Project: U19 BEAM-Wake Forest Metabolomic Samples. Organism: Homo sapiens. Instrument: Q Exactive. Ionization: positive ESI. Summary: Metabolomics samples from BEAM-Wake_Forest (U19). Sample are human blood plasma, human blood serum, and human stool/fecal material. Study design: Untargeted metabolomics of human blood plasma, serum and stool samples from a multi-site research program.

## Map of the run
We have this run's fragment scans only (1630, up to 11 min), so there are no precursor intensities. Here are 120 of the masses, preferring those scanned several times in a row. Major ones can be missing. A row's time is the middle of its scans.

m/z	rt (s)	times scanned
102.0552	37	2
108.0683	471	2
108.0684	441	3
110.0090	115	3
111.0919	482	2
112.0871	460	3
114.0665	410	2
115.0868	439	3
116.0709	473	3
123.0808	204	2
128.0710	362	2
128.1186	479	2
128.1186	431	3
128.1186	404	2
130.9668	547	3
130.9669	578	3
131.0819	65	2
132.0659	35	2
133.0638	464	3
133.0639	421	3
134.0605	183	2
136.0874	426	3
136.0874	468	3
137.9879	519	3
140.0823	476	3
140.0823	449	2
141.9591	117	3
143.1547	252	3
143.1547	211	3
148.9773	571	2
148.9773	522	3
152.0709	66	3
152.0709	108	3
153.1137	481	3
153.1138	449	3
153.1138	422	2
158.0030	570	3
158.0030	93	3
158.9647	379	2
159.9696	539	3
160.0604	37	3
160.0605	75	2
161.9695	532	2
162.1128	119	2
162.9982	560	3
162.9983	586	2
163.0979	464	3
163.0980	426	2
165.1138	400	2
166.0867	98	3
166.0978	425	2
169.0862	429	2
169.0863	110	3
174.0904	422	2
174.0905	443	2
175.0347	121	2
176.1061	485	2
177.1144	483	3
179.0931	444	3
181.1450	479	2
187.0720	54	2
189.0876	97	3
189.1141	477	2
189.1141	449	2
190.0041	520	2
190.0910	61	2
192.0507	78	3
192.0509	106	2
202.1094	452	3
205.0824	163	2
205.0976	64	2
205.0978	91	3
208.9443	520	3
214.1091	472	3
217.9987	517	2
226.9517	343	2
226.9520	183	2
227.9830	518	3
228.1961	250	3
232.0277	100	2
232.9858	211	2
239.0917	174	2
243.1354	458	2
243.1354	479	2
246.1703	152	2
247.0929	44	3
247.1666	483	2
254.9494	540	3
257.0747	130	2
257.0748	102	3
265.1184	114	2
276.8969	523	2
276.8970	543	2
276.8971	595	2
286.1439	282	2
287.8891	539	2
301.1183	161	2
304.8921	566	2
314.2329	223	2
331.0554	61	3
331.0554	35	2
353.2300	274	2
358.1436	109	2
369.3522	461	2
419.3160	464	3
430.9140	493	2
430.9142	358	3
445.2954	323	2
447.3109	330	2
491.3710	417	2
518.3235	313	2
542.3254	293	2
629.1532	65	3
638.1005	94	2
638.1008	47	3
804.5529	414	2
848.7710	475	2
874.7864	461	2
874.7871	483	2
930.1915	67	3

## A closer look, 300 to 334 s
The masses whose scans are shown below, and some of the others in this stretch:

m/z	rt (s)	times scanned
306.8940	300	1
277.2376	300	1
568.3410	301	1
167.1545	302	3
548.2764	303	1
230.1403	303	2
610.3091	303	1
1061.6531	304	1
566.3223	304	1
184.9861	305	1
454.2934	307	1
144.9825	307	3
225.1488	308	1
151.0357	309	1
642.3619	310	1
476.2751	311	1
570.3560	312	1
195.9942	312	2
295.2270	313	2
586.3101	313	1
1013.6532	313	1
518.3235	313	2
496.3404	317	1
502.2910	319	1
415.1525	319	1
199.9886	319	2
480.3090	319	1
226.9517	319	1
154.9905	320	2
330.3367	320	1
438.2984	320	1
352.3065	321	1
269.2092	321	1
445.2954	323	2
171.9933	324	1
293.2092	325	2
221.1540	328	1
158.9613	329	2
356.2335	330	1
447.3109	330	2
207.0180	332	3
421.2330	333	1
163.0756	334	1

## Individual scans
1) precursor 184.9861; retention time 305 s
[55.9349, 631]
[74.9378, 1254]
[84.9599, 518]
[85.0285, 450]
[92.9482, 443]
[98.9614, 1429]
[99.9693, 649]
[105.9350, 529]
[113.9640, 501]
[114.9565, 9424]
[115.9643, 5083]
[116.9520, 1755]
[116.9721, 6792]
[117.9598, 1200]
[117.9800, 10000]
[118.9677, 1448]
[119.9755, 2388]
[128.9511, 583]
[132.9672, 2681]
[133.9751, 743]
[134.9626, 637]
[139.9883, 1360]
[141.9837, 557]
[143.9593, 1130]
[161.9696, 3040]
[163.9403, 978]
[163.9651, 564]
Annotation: Likely inorganic or metal-containing ion. (p = 0.80)

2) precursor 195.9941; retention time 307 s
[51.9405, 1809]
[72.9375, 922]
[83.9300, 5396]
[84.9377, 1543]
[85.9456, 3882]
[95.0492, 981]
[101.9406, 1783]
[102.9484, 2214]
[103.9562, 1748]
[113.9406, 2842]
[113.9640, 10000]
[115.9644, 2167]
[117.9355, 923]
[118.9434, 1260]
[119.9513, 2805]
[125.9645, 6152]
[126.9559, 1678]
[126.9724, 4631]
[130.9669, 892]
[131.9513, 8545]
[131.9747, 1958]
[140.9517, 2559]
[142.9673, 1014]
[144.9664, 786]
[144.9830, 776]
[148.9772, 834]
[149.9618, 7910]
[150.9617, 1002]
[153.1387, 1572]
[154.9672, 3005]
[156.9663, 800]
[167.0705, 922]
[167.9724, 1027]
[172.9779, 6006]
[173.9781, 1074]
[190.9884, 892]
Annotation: Likely inorganic or metal-containing ion. (p = 0.80)

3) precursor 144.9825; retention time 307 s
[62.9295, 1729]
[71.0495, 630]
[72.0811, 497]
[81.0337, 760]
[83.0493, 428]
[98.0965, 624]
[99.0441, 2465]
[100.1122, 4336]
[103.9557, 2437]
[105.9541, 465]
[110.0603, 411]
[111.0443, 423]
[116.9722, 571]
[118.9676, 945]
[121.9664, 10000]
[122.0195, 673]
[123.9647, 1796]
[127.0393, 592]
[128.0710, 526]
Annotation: Likely inorganic or metal-containing ion. This scan alone may not settle the call. (p = 0.78)

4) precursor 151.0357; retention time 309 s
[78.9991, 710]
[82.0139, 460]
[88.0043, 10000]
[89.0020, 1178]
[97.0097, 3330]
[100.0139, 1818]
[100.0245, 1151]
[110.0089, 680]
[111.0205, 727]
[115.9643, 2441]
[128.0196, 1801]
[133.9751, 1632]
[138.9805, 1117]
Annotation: Reads as magnesium adduct ion (MgC5H7N2O2+). This scan alone may not settle the call. (p = 0.77)

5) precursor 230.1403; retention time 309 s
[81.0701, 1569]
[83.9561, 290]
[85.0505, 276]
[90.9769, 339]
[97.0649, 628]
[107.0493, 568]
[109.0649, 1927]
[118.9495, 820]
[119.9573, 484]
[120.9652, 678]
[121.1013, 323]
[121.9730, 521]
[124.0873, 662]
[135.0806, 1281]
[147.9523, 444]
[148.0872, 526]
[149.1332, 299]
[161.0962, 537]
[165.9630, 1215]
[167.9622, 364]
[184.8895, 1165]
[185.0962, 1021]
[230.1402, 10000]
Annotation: Ion formula probably C12H16N5+. This scan alone may not settle the call.

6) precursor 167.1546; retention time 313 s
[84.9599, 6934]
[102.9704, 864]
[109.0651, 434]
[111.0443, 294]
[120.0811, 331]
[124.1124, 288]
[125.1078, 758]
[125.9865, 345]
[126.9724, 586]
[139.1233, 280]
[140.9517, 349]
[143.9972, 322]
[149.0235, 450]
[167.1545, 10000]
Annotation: Ion formula probably C10H19N2+. The call may need more than this one scan.

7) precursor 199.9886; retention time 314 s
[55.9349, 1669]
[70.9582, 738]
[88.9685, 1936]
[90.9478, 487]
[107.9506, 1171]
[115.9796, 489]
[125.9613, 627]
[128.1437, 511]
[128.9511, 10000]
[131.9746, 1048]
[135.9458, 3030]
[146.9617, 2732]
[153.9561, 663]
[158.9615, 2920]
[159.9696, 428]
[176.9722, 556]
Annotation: Likely inorganic or metal-containing ion. (p = 0.80)

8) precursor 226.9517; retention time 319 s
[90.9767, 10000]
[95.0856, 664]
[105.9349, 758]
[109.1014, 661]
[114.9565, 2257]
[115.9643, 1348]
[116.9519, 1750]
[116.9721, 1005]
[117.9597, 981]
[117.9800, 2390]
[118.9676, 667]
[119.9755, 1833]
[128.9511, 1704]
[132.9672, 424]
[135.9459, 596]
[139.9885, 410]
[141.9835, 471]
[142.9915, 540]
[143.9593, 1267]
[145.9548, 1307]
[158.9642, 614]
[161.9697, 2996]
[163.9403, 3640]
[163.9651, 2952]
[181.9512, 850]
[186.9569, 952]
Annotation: Likely salt cluster ion. (p = 0.80)

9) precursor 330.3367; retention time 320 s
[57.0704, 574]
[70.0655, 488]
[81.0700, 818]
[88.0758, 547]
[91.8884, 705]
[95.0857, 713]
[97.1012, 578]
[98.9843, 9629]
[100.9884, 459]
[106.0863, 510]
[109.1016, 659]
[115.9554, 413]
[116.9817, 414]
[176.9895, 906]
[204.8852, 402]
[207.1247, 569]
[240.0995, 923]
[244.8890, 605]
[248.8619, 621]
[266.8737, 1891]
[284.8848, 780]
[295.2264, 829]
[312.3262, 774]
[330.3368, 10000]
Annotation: The ion is C20H44NO2+. This scan alone may not settle the call. Much of the strong signal is not assigned to this ion.

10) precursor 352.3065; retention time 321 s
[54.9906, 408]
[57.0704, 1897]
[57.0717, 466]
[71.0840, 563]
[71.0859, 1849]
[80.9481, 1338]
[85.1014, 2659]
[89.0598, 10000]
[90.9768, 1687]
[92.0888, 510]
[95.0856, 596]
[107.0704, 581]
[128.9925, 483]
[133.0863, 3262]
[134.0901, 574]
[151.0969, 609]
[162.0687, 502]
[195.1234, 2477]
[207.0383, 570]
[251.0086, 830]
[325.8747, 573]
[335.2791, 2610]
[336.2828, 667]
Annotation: [M+NH4]+ of C18H38O5; a weak lead is 2-[2-[2-(2-decoxyethoxy)ethoxy]ethoxy]ethanol, CCCCCCCCCCOCCOCCOCCOCCO or something close to it. (p = 0.60). Class: Organooxygen compounds.
Peak formulas, by exact mass:
  m/z 335.2791 C18H39O5+ (loss of NH3)
  m/z 195.1234 C8H19O5+
  m/z 151.0969 C6H15O4+
  m/z 107.0704 C4H11O3+
  m/z 95.0856 C7H11+
  m/z 85.1014 C6H13+
  m/z 71.0859 C5H11+
  m/z 57.0704 C4H9+

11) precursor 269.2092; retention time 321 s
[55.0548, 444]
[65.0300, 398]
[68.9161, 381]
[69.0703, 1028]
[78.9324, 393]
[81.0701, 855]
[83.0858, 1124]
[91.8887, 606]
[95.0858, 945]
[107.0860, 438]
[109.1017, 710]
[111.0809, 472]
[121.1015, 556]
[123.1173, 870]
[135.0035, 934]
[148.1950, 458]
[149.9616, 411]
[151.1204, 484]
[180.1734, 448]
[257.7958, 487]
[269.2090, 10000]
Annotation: C14H30NaO3+; most likely C14H30O3 as [M+Na]+. No structure assigned. Another ion of the same compound would help confirm this. (p = 0.87).
Peak formulas, by exact mass:
  m/z 269.2090 C14H30NaO3+ (precursor)
  m/z 123.1173 C9H15+
  m/z 121.1015 C9H13+
  m/z 111.0809 C7H11O+
  m/z 109.1017 C8H13+
  m/z 107.0860 C8H11+
  m/z 95.0858 C7H11+
  m/z 83.0858 C6H11+
  m/z 81.0701 C6H9+
  m/z 69.0703 C5H9+
  m/z 55.0548 C4H7+

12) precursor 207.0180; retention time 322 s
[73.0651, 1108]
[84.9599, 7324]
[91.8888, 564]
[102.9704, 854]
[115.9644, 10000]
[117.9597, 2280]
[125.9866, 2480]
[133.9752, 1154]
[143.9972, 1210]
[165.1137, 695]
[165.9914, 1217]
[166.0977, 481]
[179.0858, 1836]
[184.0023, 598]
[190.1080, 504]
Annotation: Likely inorganic or metal-containing ion. (p = 0.80)

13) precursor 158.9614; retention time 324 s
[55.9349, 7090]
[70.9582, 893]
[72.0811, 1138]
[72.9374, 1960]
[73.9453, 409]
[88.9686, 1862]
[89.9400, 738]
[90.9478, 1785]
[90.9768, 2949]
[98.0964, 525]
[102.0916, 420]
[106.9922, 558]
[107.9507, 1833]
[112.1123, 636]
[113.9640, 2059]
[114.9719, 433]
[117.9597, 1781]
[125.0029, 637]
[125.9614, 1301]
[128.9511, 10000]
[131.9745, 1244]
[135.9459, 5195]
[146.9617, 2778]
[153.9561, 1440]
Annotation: Likely salt cluster ion. (p = 0.80)

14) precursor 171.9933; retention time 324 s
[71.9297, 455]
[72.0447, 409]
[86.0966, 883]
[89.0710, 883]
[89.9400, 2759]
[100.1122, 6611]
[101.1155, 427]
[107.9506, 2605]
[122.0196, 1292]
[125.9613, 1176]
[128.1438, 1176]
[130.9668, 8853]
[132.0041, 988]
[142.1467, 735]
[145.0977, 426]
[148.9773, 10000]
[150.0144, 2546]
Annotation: Likely inorganic or metal-containing ion. (p = 0.80)

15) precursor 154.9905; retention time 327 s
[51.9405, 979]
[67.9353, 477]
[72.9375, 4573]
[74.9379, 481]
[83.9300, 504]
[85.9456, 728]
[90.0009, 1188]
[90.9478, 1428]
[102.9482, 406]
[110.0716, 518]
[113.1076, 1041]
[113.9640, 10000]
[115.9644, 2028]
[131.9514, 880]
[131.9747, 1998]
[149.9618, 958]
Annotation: Likely inorganic or metal-containing ion. (p = 0.80)

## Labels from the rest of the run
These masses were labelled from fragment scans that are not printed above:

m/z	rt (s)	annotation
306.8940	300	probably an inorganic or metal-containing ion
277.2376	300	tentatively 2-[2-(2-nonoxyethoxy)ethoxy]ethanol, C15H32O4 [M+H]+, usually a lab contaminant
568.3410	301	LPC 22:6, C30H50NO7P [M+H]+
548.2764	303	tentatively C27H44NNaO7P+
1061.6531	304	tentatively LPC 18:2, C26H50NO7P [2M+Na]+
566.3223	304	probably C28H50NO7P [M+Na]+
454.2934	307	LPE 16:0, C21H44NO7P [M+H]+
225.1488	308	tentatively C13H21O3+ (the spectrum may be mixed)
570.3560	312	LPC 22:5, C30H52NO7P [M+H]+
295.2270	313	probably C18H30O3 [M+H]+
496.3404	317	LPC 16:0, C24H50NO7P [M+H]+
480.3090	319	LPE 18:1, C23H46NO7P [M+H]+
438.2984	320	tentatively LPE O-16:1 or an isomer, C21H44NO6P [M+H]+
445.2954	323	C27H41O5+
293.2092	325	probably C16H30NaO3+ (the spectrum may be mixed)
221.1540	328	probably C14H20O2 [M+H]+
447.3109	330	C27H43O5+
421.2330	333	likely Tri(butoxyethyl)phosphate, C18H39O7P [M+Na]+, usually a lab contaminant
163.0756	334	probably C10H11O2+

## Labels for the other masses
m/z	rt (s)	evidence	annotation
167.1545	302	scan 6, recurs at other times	tentatively C10H19N2+ (perhaps background, or a peak's tail)
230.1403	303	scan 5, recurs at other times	tentatively C12H16N5+ (perhaps background, or a peak's tail)
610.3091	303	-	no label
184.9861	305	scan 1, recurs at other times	probably an inorganic or metal-containing ion (perhaps background, or a peak's tail)
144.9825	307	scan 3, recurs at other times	probably an inorganic or metal-containing ion (perhaps background, or a peak's tail)
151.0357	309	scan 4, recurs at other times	probably a magnesium adduct ion (perhaps background, or a peak's tail)
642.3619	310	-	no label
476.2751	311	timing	probably [M+Na]+ of the molecule that gives 454.2934 (LPE 16:0)
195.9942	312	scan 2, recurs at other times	probably an inorganic or metal-containing ion (perhaps background, or a peak's tail)
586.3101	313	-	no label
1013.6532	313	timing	probably [2M+Na]+ of the molecule that gives 496.3404 (LPC 16:0)
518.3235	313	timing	probably [M+Na]+ of the molecule that gives 496.3404 (LPC 16:0)
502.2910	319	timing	probably [M+Na]+ of the molecule that gives 480.3090 (LPE 18:1)
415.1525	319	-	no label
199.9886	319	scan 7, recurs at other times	probably an inorganic or metal-containing ion (perhaps background, or a peak's tail)
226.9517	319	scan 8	probably a salt cluster ion
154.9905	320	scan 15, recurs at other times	probably an inorganic or metal-containing ion (perhaps background, or a peak's tail)
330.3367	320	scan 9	probably C20H44NO2+ (the spectrum may be mixed)
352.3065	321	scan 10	tentatively 2-[2-[2-(2-decoxyethoxy)ethoxy]ethoxy]ethanol or an isomer, C18H38O5 [M+NH4]+, usually a lab contaminant
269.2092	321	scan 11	probably C14H30O3 [M+Na]+
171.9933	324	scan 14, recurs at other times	probably an inorganic or metal-containing ion (perhaps background, or a peak's tail)
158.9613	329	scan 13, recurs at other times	probably a salt cluster ion (perhaps background, or a peak's tail)
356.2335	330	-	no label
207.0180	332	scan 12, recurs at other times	probably an inorganic or metal-containing ion (perhaps background, or a peak's tail)

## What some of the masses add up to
- At 307 s, 2 masses probably come from one molecule, LPE 16:0 (C21H44NO7P): 454.2934 [M+H]+ and 476.2751 [M+Na]+.
- At 317 s, 3 masses probably come from one molecule, LPC 16:0 (C24H50NO7P): 496.3404 [M+H]+, 518.3235 [M+Na]+ and 1013.6532 [2M+Na]+.
- At 319 s, 2 masses probably come from one molecule, LPE 18:1 (C23H46NO7P): 480.3090 [M+H]+ and 502.2910 [M+Na]+.